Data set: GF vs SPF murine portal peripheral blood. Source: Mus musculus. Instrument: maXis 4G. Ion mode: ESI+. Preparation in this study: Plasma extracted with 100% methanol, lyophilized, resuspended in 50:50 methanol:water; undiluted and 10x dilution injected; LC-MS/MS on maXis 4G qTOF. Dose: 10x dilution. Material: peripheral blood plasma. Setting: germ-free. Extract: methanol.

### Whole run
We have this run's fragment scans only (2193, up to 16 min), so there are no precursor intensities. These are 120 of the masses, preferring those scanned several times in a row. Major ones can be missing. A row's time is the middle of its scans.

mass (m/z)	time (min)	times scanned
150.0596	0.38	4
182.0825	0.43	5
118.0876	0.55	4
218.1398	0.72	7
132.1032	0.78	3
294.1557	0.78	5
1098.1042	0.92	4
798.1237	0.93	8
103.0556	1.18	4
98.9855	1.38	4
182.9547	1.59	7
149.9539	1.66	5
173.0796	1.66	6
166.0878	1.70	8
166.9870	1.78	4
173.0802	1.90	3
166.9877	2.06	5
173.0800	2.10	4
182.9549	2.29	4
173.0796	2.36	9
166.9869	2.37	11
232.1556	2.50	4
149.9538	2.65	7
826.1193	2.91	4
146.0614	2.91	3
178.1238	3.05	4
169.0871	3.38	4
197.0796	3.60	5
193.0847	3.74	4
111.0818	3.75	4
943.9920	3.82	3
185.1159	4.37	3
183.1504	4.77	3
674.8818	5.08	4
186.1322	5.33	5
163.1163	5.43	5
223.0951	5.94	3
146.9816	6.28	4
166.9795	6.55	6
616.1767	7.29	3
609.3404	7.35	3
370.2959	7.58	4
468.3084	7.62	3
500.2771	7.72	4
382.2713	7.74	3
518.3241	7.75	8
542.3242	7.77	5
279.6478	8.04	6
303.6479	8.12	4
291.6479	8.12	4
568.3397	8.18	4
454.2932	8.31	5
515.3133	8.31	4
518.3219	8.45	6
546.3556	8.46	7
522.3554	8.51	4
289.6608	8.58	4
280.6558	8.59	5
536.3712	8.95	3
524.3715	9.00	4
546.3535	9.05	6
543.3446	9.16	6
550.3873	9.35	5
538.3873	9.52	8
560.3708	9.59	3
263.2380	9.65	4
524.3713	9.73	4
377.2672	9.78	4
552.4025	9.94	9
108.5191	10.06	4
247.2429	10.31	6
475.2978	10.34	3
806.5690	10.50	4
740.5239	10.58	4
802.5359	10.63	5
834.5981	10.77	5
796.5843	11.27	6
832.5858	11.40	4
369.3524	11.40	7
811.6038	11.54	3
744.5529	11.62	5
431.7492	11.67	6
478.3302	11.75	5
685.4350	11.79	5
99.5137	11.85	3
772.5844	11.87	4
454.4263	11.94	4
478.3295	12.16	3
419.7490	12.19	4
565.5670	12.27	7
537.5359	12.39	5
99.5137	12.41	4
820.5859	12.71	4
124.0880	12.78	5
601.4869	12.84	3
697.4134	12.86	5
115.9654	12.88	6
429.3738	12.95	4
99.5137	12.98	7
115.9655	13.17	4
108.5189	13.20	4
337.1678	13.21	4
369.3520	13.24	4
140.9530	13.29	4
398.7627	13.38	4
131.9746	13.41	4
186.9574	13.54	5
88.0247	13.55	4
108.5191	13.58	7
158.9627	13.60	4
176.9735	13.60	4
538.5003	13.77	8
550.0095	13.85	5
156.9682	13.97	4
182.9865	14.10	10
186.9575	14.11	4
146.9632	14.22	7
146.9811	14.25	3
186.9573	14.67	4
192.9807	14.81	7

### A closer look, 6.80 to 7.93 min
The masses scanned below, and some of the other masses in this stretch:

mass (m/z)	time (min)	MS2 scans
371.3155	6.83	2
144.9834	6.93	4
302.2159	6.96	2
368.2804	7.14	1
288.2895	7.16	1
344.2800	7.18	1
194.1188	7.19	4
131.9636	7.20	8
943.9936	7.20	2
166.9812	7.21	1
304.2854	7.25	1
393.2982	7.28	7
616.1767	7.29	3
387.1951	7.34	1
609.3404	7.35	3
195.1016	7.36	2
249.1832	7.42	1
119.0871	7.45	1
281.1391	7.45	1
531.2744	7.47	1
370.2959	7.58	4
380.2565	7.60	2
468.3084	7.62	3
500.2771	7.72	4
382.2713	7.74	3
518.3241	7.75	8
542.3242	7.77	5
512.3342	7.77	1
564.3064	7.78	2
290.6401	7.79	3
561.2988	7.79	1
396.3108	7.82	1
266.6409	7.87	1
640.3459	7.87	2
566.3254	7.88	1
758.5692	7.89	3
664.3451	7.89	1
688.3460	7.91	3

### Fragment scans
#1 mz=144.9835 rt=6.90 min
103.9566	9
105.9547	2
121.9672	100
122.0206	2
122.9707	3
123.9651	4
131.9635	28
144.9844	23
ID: Reads as chromium adduct ion (CrC2H7NO3+). A better scan would help confirm this. (p = 0.83)

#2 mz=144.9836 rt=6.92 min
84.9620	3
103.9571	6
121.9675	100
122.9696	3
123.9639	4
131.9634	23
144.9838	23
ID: Reads as chromium adduct ion (CrC2H7NO3+). A better scan would help confirm this. (p = 0.80)

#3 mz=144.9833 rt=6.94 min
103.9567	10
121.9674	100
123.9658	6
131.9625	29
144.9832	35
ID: Reads as chromium adduct ion (CrC2H7NO3+). A better scan would help confirm this. (p = 0.82)

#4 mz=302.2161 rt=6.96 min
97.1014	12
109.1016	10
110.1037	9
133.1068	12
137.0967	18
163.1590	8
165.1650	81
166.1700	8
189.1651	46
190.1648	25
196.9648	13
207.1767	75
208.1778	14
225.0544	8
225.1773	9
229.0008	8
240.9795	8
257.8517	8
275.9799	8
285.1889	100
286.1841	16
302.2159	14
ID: Tentative composition C16H32NO2S+. A better scan would help confirm this. (p = 0.89).
Peak assignments:
- 97.1014 = C7H13+
- 109.1016 = C8H13+
- 137.0967 = C9H13O+
- 165.1650 = C12H21+
- 189.1651 = C14H21+
- 190.1648 = C10H24NS+
- 207.1767 = C14H23O+
- 285.1889 = C16H29O2S+
- 286.1841 = C15H28NO2S+
- 302.2159 = C16H32NO2S+ precursor

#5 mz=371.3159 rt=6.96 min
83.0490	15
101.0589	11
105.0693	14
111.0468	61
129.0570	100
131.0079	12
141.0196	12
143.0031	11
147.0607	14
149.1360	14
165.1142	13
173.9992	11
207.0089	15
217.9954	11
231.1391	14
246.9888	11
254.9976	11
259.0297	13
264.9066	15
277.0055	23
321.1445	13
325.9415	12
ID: Tentative composition C22H43O4+. Some main peaks are unassigned, so the spectrum may be mixed.

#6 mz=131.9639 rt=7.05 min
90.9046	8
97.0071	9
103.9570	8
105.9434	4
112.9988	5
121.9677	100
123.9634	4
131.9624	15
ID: Likely inorganic or metal-containing ion. (p = 0.80)

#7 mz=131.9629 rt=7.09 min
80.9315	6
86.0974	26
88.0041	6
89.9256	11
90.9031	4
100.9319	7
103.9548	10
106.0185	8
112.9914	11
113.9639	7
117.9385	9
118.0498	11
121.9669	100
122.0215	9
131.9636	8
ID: Likely inorganic or metal-containing ion. A better scan would help confirm this. (p = 0.76)

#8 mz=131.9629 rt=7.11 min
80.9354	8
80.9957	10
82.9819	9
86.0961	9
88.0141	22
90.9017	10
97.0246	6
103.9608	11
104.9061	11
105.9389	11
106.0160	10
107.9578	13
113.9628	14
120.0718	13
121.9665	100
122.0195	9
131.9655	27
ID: Likely inorganic or metal-containing ion. (p = 0.65)

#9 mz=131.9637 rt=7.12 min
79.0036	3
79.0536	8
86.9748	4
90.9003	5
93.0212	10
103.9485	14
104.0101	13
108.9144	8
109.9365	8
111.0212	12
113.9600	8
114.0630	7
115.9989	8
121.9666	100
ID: Likely inorganic or metal-containing ion. A better scan would help confirm this. (p = 0.78)

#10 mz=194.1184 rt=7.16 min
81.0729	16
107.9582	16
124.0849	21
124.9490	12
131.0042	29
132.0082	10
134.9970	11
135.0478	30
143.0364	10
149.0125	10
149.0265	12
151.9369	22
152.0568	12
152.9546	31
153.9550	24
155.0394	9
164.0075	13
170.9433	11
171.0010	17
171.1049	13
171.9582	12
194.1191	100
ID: Tentative composition C11H16NO2+. A better scan would help confirm this. Some main peaks are unassigned, so the spectrum may be mixed.

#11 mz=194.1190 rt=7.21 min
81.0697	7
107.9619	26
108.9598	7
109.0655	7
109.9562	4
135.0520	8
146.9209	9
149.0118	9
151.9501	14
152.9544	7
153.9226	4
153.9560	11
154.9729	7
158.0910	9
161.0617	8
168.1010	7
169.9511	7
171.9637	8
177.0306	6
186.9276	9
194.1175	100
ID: Likely inorganic or metal-containing ion. A better scan would help confirm this. (p = 0.78)

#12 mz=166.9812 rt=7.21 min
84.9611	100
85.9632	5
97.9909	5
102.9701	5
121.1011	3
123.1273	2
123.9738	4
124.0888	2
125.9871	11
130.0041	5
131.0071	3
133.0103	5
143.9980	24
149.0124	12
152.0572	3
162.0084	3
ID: Reads as iron adduct ion (FeC6H7O2+). (p = 0.90)

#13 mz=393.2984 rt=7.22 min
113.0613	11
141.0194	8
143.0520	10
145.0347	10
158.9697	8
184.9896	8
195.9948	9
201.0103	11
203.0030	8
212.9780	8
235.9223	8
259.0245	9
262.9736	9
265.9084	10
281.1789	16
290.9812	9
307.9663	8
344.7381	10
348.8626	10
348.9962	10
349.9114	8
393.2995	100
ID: Tentative composition C22H42NaO4+. Another ion of the same compound would help confirm this.

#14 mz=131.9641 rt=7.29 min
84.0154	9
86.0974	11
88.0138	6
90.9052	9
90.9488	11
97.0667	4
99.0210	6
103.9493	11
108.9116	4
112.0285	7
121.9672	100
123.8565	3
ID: Likely inorganic or metal-containing ion. (p = 0.80)

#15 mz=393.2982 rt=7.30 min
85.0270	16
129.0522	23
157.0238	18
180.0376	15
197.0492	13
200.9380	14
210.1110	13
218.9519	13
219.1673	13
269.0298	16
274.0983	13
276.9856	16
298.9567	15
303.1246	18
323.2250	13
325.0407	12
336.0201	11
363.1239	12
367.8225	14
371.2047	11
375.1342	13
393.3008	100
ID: Tentative composition C22H42NaO4+. Another ion of the same compound would help confirm this. Some main peaks are unassigned, so the spectrum may be mixed.

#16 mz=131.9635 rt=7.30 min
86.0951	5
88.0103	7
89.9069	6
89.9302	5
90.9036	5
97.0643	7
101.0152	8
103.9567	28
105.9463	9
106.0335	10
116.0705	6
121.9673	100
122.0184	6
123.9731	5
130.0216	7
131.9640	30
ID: Likely inorganic or metal-containing ion. A better scan would help confirm this. (p = 0.78)

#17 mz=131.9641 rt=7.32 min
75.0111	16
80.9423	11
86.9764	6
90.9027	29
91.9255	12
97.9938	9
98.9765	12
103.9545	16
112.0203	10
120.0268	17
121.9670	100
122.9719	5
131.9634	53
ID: Likely inorganic or metal-containing ion. (p = 0.80)

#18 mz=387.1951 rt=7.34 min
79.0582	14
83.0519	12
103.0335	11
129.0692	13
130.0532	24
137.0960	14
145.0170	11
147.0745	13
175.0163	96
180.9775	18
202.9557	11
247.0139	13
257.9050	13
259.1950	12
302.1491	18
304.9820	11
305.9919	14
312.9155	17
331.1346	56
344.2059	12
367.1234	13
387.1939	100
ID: Mass differences fit C4H8 to 331.1346.

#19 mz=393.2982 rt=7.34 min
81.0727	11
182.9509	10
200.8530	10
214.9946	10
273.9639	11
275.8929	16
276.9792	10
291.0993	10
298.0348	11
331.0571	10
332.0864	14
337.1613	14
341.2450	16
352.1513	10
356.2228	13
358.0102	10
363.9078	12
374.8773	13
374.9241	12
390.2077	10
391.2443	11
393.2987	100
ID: Tentative composition C22H42NaO4+. Another ion of the same compound would help confirm this. Some main peaks are unassigned, so the spectrum may be mixed.

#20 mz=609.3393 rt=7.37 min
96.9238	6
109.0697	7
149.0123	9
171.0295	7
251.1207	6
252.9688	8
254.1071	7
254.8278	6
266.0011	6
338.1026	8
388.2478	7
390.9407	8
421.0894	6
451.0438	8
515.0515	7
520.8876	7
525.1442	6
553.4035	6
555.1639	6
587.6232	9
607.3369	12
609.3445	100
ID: Tentative composition C34H50NaO8+. Another ion of the same compound would help confirm this.

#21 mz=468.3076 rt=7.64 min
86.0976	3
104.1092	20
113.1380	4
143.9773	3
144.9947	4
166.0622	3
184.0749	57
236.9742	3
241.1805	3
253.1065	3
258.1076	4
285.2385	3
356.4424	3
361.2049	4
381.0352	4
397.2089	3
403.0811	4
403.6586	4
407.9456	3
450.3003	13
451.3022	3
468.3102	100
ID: [M+H]+ of LPC 14:0, C22H46NO7P (rule-based lipid annotation). The spectrum gives chain length, not branching or attachment site.
Peak assignments:
- 86.0976 = C5H12N+
- 184.0749 = C5H15NO4P+
- 241.1805 = C14H25O3+
- 450.3003 = C22H45NO6P+
- 468.3102 = C22H47NO7P+ precursor

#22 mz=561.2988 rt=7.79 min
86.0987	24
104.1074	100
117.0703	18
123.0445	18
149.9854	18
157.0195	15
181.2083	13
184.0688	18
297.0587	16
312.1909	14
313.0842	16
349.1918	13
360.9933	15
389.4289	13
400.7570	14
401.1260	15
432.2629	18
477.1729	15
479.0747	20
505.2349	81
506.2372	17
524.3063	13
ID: Unassigned.

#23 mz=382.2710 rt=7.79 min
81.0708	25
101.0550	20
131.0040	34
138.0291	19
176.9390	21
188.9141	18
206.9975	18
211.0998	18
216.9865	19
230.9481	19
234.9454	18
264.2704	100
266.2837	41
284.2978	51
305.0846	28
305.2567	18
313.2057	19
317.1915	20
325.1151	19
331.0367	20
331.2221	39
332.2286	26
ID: Ion formula C18H41NO5P+; adduct and structure open. A better scan would help confirm this. Some main peaks are unassigned, so the spectrum may be mixed.

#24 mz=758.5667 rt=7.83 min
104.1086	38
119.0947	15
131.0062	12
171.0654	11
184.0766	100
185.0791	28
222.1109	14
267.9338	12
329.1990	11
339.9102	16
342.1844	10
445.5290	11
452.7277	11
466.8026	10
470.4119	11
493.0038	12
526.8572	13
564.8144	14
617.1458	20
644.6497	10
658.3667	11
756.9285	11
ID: Likely the lipid PC 34:2 (C42H80NO8P, [M+H]+).

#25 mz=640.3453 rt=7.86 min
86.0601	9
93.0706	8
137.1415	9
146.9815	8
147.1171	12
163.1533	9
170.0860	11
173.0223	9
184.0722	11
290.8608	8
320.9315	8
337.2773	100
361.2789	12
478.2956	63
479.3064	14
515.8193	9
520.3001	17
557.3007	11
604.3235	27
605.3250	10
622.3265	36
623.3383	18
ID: Tentative composition C29H55NO12P+. (p = 0.55).
Ranked candidates for C29H54NO12P [M+H]+:
- Hexosyl LPE 18:2, CCCCCC=CCC=CCCCCCCCC(=O)OC(CO)COP(=O)(O)OCCNC1OC(CO)C(O)C(O)C1O (21%)
- CCCCCC=CCC=CCCCCCCCC(=O)OC(CO)COP(=O)(O)OCCNCC1(O)OCC(O)C(O)C1O (10%)
- CCCCCC=CCC=CCCCCCCCC(=O)OCC(O)COP(=O)(O)OCCNCC1(O)OCC(O)C(O)C1O (9%)
- something else (60%)
Peak assignments:
- 86.0601 = C4H8NO+
- 93.0706 = C7H9+
- 147.1171 = C11H15+
- 173.0223 = C3H10O6P+
- 337.2773 = C21H37O3+
- 478.2956 = C23H45NO7P+
- 479.3064 = C27H43O7+

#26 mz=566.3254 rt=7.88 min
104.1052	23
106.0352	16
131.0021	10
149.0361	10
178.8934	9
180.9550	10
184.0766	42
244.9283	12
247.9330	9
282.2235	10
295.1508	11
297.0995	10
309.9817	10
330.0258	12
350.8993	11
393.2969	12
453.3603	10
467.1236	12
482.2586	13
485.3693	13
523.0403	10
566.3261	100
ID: Tentative composition C30H49NO7P+. A better scan would help confirm this.

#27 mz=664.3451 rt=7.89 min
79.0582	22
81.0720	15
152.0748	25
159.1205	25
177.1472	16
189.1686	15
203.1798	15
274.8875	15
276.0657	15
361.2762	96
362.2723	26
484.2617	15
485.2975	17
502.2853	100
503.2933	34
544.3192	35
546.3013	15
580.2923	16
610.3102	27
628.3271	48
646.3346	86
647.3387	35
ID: Best formula C40H48F3NO2S as [M+H]+; not identified further.
Peak assignments:
- 152.0748 = C5H14NO2S+
- 159.1205 = C9H19S+
- 177.1472 = C10H19F2+
- 189.1686 = C11H25S+
- 203.1798 = C15H23+
- 362.2723 = C20H38F2NS+
- 502.2853 = C34H37F3+•
- 503.2933 = C34H38F3+
- 628.3271 = C40H45F3NS+
- 646.3346 = C40H47F3NOS+

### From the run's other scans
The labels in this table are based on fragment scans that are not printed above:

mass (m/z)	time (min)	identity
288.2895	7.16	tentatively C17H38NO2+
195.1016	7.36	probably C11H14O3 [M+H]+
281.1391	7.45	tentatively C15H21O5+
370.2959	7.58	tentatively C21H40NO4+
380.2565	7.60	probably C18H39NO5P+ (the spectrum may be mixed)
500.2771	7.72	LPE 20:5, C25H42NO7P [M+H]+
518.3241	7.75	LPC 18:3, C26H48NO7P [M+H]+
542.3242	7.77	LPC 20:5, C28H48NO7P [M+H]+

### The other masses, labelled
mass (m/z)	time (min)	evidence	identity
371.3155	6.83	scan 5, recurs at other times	tentatively C22H43O4+ (the spectrum may be mixed) (perhaps background, or a peak's tail)
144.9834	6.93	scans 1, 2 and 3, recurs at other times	probably a chromium adduct ion (perhaps background, or a peak's tail)
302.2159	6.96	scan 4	tentatively C16H32NO2S+
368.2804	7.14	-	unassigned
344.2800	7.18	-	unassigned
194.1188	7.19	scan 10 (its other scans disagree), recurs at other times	tentatively C11H16NO2+ (the spectrum may be mixed) (perhaps background, or a peak's tail)
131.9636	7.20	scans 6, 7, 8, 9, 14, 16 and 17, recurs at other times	probably an inorganic or metal-containing ion (perhaps background, or a peak's tail)
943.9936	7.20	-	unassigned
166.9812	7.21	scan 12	probably an iron adduct ion
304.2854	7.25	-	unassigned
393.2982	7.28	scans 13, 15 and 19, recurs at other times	tentatively C22H42NaO4+ (perhaps background, or a peak's tail)
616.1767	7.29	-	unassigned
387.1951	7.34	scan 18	unassigned
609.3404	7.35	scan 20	tentatively C34H50NaO8+
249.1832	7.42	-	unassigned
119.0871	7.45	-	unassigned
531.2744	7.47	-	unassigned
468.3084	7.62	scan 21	LPC 14:0, C22H46NO7P [M+H]+
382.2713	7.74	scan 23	probably C18H41NO5P+ (the spectrum may be mixed)
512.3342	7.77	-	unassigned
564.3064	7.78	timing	probably [M+Na]+ of the molecule that gives 542.3242 (LPC 20:5)
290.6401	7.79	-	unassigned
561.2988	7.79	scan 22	unassigned
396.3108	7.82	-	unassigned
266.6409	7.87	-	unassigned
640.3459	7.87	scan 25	tentatively C29H55NO12P+
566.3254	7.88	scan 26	tentatively C30H49NO7P+
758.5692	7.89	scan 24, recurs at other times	likely PC 34:2, C42H80NO8P [M+H]+ (perhaps background, or a peak's tail)
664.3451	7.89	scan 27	probably C40H48F3NO2S [M+H]+
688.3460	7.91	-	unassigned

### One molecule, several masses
- At 7.77 min, 2 masses probably come from one molecule, LPC 20:5 (C28H48NO7P): 542.3242 [M+H]+ and 564.3064 [M+Na]+.